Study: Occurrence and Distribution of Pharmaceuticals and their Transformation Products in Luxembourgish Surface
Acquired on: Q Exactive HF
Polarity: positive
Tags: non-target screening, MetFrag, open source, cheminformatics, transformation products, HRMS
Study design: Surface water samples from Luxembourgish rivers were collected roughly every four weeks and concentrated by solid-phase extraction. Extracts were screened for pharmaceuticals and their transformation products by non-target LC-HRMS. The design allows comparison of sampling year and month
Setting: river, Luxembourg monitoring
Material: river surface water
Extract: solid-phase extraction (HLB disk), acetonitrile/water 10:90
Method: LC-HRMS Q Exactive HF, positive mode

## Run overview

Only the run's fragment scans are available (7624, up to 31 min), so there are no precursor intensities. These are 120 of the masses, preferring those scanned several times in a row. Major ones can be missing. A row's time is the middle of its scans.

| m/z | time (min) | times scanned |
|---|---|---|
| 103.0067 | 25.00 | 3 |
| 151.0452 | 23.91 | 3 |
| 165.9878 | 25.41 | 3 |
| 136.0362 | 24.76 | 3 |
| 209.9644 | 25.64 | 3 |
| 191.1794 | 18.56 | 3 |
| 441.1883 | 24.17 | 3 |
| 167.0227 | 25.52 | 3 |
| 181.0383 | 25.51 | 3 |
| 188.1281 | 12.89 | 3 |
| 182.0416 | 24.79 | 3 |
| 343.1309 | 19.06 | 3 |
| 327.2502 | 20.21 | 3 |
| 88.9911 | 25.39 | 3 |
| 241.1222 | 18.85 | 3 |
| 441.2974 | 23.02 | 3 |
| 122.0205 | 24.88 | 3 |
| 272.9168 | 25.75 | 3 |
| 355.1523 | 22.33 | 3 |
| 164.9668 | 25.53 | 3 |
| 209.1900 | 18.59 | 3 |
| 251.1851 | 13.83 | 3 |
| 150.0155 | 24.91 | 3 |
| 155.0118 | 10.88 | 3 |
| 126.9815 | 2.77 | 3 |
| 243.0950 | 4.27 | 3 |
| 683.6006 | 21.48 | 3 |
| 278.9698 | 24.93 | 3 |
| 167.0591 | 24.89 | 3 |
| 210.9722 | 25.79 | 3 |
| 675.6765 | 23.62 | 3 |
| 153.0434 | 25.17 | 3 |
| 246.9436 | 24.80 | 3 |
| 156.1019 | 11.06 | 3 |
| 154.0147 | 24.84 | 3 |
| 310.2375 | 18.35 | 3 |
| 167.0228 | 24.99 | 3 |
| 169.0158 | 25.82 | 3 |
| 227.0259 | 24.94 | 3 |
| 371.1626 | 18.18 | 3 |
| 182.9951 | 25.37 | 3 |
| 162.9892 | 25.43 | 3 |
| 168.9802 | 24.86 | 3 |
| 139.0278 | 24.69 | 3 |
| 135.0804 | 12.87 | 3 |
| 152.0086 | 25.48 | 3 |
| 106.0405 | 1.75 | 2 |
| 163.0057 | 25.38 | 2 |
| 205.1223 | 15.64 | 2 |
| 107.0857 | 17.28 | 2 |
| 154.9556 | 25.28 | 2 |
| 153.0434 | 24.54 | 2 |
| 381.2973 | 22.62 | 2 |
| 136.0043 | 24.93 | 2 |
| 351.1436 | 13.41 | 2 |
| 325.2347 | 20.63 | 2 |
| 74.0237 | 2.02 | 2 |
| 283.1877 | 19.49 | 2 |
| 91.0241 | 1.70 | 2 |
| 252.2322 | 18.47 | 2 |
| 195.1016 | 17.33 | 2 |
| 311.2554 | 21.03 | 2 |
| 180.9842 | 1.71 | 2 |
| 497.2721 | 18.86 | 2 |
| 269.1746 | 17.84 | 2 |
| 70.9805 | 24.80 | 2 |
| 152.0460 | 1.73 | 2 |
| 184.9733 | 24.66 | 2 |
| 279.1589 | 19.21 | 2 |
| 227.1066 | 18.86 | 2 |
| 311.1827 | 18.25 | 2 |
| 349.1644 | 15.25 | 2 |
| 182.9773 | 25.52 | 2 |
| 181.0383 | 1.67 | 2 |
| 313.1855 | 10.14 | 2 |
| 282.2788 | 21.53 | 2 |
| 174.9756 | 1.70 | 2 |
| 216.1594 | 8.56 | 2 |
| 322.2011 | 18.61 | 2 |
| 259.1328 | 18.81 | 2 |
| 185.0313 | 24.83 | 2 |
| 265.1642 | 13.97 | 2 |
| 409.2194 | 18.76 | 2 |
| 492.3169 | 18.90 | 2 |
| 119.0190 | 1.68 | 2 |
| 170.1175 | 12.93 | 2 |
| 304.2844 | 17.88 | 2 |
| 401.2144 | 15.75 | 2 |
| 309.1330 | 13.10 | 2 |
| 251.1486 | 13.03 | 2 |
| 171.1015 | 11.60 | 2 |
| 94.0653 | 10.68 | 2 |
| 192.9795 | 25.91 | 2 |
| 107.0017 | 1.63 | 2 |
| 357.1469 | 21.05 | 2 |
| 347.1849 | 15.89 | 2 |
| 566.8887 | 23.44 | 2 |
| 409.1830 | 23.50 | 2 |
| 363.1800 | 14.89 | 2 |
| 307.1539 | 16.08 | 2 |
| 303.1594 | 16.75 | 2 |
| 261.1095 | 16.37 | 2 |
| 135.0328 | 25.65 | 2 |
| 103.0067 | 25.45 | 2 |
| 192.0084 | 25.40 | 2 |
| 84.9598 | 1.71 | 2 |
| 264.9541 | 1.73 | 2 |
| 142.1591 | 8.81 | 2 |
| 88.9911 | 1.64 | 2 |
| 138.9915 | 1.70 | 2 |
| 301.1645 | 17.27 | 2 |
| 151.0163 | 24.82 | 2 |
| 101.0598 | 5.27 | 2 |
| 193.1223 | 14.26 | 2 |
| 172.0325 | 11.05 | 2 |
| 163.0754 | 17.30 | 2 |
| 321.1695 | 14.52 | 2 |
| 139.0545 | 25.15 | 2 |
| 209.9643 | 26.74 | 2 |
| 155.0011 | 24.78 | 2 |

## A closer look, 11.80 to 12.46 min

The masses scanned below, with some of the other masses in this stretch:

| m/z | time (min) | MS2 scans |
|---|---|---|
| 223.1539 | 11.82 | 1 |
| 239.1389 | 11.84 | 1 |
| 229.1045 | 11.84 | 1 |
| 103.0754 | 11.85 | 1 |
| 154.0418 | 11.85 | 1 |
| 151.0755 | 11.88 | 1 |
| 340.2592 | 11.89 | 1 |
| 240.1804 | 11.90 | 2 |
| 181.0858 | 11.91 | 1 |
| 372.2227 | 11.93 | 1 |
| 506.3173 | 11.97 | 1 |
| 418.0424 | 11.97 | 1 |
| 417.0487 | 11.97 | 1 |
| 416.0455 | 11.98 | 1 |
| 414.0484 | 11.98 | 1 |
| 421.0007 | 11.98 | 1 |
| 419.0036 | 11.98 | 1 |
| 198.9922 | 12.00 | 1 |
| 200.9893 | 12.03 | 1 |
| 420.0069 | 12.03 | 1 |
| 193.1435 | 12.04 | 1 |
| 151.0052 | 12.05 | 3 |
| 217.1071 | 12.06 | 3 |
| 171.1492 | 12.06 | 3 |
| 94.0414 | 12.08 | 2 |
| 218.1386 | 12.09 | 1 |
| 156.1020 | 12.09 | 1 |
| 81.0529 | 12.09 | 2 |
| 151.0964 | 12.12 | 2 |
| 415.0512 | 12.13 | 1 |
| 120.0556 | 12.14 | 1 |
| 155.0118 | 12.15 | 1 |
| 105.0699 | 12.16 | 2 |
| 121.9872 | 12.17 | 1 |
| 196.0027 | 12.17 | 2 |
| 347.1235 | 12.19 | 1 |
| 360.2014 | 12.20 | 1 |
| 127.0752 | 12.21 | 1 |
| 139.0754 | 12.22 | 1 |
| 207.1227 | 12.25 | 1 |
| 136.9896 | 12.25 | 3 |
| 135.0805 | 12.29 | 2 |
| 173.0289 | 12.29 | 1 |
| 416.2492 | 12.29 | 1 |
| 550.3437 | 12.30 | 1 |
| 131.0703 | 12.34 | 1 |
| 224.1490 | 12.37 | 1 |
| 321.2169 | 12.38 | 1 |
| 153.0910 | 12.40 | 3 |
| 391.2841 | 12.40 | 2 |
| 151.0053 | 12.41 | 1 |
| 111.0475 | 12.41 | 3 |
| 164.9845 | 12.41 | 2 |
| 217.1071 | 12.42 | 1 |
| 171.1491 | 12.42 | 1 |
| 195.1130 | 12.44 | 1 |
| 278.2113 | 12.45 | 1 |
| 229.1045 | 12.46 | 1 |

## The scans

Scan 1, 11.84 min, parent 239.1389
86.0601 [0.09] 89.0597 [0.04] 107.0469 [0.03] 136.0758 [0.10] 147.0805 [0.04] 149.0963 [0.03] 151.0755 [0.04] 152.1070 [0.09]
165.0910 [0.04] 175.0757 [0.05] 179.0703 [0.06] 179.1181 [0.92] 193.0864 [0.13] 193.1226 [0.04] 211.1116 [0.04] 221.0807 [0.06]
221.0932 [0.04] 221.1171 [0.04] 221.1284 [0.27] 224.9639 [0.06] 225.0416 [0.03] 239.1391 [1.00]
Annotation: Tentative composition C12H19N2O3+. (p = 0.84).
Peak assignments: 86.0601: C4H8NO+ loss of C8H11NO2; 136.0758: C8H10NO+ loss of C4H9NO2; 147.0805: C10H11O+ loss of C2H8N2O2; 151.0755: C9H11O2+ loss of C3H8N2O; 152.1070: C9H14NO+ loss of C3H5NO2; 165.0910: C10H13O2+ loss of C2H6N2O; 175.0757: C11H11O2+; 179.0703: C10H11O3+ loss of C2H8N2; 179.1181: C10H15N2O+ loss of C2H4O2; 193.0864: C11H13O3+ loss of CH6N2; 221.1284: C12H17N2O2+ loss of H2O; 239.1391: C12H19N2O3+ precursor

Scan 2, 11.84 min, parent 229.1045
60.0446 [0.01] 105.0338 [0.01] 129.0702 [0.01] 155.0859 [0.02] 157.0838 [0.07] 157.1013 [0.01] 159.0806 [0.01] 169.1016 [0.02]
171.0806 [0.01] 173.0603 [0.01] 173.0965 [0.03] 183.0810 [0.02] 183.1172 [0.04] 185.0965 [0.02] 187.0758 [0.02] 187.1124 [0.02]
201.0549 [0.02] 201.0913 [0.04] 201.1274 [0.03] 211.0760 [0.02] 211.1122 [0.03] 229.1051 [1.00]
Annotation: Likely formula C9H18O5 ([M+Na]+, ion C9H18NaO5+).

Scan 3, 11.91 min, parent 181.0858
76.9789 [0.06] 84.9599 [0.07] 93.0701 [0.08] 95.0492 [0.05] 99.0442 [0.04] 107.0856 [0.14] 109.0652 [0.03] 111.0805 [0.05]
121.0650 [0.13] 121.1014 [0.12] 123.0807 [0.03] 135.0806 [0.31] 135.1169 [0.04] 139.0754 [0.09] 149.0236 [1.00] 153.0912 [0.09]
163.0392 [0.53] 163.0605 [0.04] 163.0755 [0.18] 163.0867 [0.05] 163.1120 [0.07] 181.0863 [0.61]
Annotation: Ion formula C10H13O3+; adduct and structure open.

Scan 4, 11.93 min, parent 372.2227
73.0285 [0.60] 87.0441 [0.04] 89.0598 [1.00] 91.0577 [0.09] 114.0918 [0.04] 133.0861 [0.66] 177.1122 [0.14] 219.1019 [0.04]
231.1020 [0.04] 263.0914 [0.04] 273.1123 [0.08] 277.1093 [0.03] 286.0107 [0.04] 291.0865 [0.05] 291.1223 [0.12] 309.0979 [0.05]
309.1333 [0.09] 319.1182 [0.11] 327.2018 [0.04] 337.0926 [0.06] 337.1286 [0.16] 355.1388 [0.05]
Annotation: Likely formula C15H30O9 ([M+NH4]+, ion C15H34NO9+). (p = 0.88). Class: Carboxylic acids and derivatives. A better scan would help confirm this.
Peak assignments: 73.0285: C3H5O2+; 89.0598: C4H9O2+; 133.0861: C6H13O3+; 177.1122: C8H17O4+ loss of C7H17NO5

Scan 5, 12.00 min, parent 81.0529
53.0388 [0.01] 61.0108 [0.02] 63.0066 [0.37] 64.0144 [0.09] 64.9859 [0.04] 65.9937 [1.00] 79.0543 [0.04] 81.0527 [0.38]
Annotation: Tentative composition C5H6N+. What was isolated is the M+1 isotope of that ion.

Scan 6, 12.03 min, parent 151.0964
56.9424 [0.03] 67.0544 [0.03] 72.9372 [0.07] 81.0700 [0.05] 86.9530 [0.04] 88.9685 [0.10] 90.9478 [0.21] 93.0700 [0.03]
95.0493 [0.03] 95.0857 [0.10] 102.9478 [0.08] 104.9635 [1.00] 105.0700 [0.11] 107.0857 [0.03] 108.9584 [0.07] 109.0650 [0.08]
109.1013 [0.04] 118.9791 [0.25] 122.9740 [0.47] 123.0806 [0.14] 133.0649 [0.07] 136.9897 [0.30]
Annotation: Likely formula C6H14O4 ([M+H]+, ion C6H15O4+). Much of the strong signal is not assigned to this ion.

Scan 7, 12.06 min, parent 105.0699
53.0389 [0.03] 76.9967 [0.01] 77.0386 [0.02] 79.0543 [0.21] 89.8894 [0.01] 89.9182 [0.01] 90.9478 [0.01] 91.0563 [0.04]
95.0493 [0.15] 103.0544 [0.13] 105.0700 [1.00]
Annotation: Ion formula C8H9+; adduct and structure open.

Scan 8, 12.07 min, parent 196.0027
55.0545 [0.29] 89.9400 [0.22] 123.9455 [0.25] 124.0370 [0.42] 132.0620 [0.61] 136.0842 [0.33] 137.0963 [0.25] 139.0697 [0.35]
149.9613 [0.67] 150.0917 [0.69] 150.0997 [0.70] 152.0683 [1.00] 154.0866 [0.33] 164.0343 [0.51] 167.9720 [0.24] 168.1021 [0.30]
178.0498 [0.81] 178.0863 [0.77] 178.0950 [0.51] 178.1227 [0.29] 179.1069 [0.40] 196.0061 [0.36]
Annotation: Likely iron adduct ion: FeC4H12O5+. A better scan would help confirm this. (p = 0.95)

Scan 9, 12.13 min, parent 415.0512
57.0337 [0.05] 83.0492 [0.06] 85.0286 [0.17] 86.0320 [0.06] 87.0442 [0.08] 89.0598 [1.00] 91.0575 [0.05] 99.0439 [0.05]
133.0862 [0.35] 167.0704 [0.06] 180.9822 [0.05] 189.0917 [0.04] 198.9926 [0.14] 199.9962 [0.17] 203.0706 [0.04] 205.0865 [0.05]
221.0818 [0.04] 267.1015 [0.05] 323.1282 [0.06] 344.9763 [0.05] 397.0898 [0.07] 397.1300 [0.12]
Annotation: Small ions: 133.0862 C6H13O3+, 89.0598 C4H9O2+, 87.0442 C4H7O2+, 85.0286 C4H5O2+, 83.0492 C5H7O+.

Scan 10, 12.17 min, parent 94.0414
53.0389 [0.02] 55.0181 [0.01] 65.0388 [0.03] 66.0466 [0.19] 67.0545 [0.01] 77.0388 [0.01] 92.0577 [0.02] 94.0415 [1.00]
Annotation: Neutral losses: CO to 66.0466. Small ions: 65.0388 C5H5+, 53.0389 C4H5+.

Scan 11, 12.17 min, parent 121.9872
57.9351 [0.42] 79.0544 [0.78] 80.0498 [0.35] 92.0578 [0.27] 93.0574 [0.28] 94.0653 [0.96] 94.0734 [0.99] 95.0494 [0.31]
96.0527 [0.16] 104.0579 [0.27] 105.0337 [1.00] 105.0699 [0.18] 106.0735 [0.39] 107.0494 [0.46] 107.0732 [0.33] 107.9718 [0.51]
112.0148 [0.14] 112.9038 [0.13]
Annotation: No annotation.

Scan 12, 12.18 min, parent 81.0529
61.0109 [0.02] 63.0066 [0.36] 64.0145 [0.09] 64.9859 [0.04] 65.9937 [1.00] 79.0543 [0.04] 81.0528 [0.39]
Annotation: Tentative composition C5H6N+. What was isolated is the M+1 isotope of that ion.

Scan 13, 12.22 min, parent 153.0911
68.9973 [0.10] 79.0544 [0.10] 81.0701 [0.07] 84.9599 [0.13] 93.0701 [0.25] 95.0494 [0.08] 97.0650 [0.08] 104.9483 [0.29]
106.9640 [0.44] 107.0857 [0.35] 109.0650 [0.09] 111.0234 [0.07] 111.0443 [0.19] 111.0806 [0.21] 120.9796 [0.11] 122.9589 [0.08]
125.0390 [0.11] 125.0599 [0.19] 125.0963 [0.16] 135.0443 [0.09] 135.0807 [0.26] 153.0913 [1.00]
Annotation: Ion formula C9H13O2+; adduct and structure open. (p = 0.96).
Peak assignments: 68.9973: C3HO2+ loss of C6H12; 79.0544: C6H7+ loss of C3H6O2; 81.0701: C6H9+ loss of C3H4O2; 93.0701: C7H9+ loss of C2H4O2; 95.0494: C6H7O+ loss of C3H6O; 97.0650: C6H9O+ loss of C3H4O; 107.0857: C8H11+ loss of CH2O2; 109.0650: C7H9O+ loss of C2H4O; 111.0443: C6H7O2+ loss of C3H6; 111.0806: C7H11O+ loss of C2H2O; 125.0599: C7H9O2+ loss of C2H4; 125.0963: C8H13O+ loss of CO; 135.0807: C9H11O+ loss of H2O; 153.0913: C9H13O2+ precursor

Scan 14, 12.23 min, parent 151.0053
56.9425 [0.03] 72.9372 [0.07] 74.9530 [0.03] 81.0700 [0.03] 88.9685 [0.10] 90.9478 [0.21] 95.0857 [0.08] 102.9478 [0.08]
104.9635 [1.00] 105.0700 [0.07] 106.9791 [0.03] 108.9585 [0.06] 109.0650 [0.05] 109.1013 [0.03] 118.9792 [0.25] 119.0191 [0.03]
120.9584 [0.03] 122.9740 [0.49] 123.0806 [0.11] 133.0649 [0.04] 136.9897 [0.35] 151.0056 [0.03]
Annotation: Reads as inorganic or metal-containing ion. (p = 0.80)

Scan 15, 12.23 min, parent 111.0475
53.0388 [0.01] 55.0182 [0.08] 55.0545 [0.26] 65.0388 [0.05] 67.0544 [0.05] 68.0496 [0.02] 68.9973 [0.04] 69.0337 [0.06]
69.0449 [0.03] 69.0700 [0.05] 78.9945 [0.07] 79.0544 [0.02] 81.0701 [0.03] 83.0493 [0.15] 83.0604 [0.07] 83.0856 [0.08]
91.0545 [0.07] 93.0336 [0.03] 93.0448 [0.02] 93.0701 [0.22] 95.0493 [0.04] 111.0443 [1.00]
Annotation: Not annotated.

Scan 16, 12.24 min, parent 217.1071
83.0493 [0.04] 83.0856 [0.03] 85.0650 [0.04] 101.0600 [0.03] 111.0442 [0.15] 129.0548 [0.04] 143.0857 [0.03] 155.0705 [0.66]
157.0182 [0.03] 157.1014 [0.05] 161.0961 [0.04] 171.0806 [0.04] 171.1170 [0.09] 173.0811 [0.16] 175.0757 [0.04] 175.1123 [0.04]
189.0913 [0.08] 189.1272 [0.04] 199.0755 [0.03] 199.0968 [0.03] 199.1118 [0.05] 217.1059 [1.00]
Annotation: Ranked ion formulas (unconfirmed): C10H17O5+ 0.78. The first would be C10H16O5 as [M+H]+. If C10H17O5+: fragments: 199.0968 C10H15O4+, 173.0811 C8H13O4+, 155.0705 C8H11O3+, 129.0548 C6H9O3+, 111.0442 C6H7O2+, 101.0600 C5H9O2+, 85.0650 C5H9O+, 83.0856 C6H11+, 83.0493 C5H7O+. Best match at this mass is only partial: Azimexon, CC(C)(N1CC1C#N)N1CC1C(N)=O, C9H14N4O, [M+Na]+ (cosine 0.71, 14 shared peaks).

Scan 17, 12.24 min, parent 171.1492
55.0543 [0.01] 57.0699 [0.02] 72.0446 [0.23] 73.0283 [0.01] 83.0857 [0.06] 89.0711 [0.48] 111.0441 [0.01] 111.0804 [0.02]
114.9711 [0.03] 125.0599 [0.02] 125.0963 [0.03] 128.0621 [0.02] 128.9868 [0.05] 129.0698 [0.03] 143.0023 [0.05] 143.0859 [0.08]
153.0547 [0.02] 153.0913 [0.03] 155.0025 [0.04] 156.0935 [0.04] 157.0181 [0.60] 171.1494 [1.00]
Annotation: Tentative composition C9H19N2O+. (p = 0.75).
Peak assignments: 72.0446: C3H6NO+ loss of C6H13N; 83.0857: C6H11+ loss of C3H8N2O; 89.0711: C3H9N2O+ loss of C6H10; 125.0963: C8H13O+ loss of CH6N2; 171.1494: C9H19N2O+ precursor

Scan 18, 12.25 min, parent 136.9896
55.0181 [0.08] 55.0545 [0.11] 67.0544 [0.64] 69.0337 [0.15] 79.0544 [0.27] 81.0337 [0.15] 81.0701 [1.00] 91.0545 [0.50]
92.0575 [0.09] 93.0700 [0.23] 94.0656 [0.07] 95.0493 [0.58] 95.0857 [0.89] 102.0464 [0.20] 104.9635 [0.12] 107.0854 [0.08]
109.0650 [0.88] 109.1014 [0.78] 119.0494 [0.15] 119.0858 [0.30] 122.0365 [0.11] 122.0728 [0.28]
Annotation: Likely iron adduct ion: FeC2H9O3+. A better scan would help confirm this. (p = 0.95)

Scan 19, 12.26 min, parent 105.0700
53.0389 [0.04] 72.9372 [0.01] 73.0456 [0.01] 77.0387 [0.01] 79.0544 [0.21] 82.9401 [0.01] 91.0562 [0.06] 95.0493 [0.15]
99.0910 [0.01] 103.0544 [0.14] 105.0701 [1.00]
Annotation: Ion formula C8H9+; adduct and structure open.

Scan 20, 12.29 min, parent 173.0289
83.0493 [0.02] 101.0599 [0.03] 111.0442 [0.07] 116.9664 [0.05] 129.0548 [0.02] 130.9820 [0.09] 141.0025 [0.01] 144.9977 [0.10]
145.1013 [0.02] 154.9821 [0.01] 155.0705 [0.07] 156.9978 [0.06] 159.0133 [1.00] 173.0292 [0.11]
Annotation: Unassigned.

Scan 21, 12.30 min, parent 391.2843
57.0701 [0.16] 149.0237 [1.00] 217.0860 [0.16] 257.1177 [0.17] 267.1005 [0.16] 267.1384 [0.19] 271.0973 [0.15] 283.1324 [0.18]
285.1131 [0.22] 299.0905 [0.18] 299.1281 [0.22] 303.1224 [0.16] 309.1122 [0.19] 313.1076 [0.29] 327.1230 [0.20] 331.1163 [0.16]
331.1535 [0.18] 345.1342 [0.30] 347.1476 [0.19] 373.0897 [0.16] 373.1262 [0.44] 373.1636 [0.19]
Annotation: Ion formula C24H39O4+; adduct and structure open.

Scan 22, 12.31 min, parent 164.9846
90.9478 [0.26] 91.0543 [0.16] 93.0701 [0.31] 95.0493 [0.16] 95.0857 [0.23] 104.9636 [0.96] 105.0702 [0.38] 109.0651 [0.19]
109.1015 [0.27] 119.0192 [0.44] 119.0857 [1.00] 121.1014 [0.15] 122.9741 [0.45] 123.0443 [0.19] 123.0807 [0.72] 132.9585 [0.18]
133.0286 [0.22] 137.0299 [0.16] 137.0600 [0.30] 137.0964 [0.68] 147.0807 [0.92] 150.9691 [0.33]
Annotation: Likely iron adduct ion: FeC3H9O4+. A better scan would help confirm this. (p = 0.95)

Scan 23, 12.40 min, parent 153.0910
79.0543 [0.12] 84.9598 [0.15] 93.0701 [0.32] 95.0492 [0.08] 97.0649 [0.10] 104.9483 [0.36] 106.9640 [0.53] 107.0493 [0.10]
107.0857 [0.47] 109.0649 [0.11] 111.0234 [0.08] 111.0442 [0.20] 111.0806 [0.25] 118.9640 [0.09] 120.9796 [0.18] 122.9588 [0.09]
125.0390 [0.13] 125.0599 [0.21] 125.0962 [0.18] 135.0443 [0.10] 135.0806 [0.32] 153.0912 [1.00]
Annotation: Ion formula C9H13O2+; adduct and structure open. (p = 0.96).
Peak assignments: 79.0543: C6H7+ loss of C3H6O2; 93.0701: C7H9+ loss of C2H4O2; 95.0492: C6H7O+ loss of C3H6O; 97.0649: C6H9O+ loss of C3H4O; 107.0493: C7H7O+ loss of C2H6O; 107.0857: C8H11+ loss of CH2O2; 109.0649: C7H9O+ loss of C2H4O; 111.0442: C6H7O2+ loss of C3H6; 111.0806: C7H11O+ loss of C2H2O; 125.0599: C7H9O2+ loss of C2H4; 125.0962: C8H13O+ loss of CO; 135.0806: C9H11O+ loss of H2O; 153.0912: C9H13O2+ precursor

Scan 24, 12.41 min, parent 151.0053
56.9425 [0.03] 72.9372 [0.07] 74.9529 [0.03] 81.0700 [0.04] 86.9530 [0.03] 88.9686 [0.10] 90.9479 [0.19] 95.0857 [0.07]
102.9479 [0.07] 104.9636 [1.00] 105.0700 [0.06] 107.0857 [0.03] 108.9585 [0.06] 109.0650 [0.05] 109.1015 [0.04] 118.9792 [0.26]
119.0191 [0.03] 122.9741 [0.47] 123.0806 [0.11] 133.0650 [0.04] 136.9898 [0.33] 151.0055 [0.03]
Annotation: Reads as inorganic or metal-containing ion. (p = 0.80)

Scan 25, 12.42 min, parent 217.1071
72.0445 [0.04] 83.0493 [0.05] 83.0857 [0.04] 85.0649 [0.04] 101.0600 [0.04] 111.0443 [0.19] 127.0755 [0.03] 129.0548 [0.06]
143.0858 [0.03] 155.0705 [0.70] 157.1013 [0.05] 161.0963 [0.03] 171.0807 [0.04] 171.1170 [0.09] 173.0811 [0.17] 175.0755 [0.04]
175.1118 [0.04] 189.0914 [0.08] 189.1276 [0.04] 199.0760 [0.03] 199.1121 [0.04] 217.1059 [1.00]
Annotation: Ranked ion formulas (unconfirmed): C10H17O5+ 0.87. The first would be C10H16O5 as [M+H]+. If C10H17O5+: fragment formulas: 173.0811 C8H13O4+, 155.0705 C8H11O3+, 129.0548 C6H9O3+, 127.0755 C7H11O2+, 111.0443 C6H7O2+, 101.0600 C5H9O2+, 85.0649 C5H9O+, 83.0857 C6H11+, 83.0493 C5H7O+. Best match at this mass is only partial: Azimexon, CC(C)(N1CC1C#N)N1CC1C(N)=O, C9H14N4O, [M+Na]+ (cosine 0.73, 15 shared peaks).

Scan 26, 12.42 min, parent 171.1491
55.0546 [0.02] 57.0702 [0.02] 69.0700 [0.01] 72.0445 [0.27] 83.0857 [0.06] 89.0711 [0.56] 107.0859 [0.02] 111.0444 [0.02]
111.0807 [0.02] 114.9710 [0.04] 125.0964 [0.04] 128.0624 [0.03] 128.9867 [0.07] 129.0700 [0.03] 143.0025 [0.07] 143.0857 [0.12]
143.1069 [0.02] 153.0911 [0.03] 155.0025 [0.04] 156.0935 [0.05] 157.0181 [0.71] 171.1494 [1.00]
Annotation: Tentative composition C9H19N2O+.

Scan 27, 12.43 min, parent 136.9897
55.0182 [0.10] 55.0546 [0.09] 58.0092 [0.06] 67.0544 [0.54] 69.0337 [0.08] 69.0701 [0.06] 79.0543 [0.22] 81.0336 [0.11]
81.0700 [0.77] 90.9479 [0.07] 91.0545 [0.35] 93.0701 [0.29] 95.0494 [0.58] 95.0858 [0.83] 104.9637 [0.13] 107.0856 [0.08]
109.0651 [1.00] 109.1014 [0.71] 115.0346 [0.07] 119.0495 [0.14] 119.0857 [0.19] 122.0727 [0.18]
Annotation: Likely iron adduct ion: FeC2H9O3+. A better scan would help confirm this. (p = 0.95)

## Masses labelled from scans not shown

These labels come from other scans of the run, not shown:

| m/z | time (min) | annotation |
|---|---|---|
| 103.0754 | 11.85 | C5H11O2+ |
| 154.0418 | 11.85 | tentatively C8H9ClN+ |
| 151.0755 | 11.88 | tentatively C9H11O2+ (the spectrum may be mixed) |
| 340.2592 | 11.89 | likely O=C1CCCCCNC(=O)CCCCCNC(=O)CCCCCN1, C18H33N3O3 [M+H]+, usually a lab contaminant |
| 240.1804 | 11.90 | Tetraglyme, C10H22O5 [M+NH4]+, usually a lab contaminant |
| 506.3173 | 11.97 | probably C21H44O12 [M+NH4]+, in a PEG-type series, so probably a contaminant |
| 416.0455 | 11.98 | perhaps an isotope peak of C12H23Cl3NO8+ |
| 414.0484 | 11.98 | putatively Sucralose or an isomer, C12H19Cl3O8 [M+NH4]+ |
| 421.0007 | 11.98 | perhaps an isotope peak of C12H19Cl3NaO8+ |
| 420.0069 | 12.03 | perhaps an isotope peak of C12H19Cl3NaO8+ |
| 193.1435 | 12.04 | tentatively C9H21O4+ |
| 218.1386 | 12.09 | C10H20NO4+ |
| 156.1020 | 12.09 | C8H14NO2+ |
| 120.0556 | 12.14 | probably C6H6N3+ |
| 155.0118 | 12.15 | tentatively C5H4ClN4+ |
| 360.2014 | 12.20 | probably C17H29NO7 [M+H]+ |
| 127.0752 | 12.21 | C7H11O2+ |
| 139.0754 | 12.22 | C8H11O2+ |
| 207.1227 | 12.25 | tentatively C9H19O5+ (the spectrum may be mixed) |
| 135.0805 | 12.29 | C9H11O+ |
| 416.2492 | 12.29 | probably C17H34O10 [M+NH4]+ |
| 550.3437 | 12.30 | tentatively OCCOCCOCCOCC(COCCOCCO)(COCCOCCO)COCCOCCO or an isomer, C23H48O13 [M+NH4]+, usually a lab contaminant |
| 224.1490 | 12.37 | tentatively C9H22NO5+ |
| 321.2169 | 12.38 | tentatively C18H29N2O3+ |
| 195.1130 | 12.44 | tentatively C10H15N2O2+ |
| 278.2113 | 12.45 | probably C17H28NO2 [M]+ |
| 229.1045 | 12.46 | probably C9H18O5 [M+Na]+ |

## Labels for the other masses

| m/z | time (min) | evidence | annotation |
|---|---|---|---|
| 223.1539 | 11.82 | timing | probably [M+H]+ of the molecule that gives 240.1804 (Tetraglyme), usually a lab contaminant |
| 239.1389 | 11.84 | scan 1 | tentatively C12H19N2O3+ |
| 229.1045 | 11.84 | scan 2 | probably C9H18O5 [M+Na]+ |
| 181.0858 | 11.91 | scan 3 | probably C10H13O3+ |
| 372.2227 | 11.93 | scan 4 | probably C15H30O9 [M+NH4]+ |
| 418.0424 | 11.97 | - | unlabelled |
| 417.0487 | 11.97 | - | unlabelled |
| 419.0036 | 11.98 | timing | probably [M+Na]+ of the molecule that gives 414.0484 (putatively Sucralose or an isomer) |
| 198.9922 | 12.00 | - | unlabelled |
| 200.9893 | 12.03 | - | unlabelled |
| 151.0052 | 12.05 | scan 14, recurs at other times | probably an inorganic or metal-containing ion (perhaps background, or a peak's tail) |
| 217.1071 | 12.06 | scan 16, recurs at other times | unlabelled (perhaps background, or a peak's tail) |
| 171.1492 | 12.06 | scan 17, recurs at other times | tentatively C9H19N2O+ (perhaps background, or a peak's tail) |
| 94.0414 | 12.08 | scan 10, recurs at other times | unlabelled (perhaps background, or a peak's tail) |
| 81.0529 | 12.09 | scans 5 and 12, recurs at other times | perhaps an isotope peak of C5H6N+ (perhaps background, or a peak's tail) |
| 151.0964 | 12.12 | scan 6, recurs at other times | probably C6H14O4 [M+H]+ (the spectrum may be mixed) (perhaps background, or a peak's tail) |
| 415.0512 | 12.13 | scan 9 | unlabelled |
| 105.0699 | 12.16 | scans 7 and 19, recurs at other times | probably C8H9+ (perhaps background, or a peak's tail) |
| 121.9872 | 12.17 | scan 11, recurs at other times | unlabelled (perhaps background, or a peak's tail) |
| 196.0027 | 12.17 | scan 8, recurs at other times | probably an iron adduct ion (perhaps background, or a peak's tail) |
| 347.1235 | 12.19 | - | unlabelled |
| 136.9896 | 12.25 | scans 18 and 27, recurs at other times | probably an iron adduct ion (perhaps background, or a peak's tail) |
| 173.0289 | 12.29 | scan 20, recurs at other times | unlabelled (perhaps background, or a peak's tail) |
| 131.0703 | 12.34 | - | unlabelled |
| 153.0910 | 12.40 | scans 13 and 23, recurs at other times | C9H13O2+ (perhaps background, or a peak's tail) |
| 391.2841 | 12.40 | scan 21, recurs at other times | probably C24H39O4+ (perhaps background, or a peak's tail) |
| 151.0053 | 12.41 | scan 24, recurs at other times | probably an inorganic or metal-containing ion (perhaps background, or a peak's tail) |
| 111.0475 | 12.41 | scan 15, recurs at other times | unlabelled (perhaps background, or a peak's tail) |
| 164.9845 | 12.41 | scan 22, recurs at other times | probably an iron adduct ion (perhaps background, or a peak's tail) |
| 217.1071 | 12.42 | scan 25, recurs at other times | unlabelled (perhaps background, or a peak's tail) |
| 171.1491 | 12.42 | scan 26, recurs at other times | tentatively C9H19N2O+ (perhaps background, or a peak's tail) |

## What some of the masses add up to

- At 11.90 min, 2 masses probably come from one molecule, Tetraglyme (C10H22O5), usually a lab contaminant: 240.1804 [M+NH4]+ and 223.1539 [M+H]+.
- At 11.98 min, 2 masses probably come from one molecule, putatively Sucralose or an isomer (C12H19Cl3O8): 414.0484 [M+NH4]+ and 419.0036 [M+Na]+.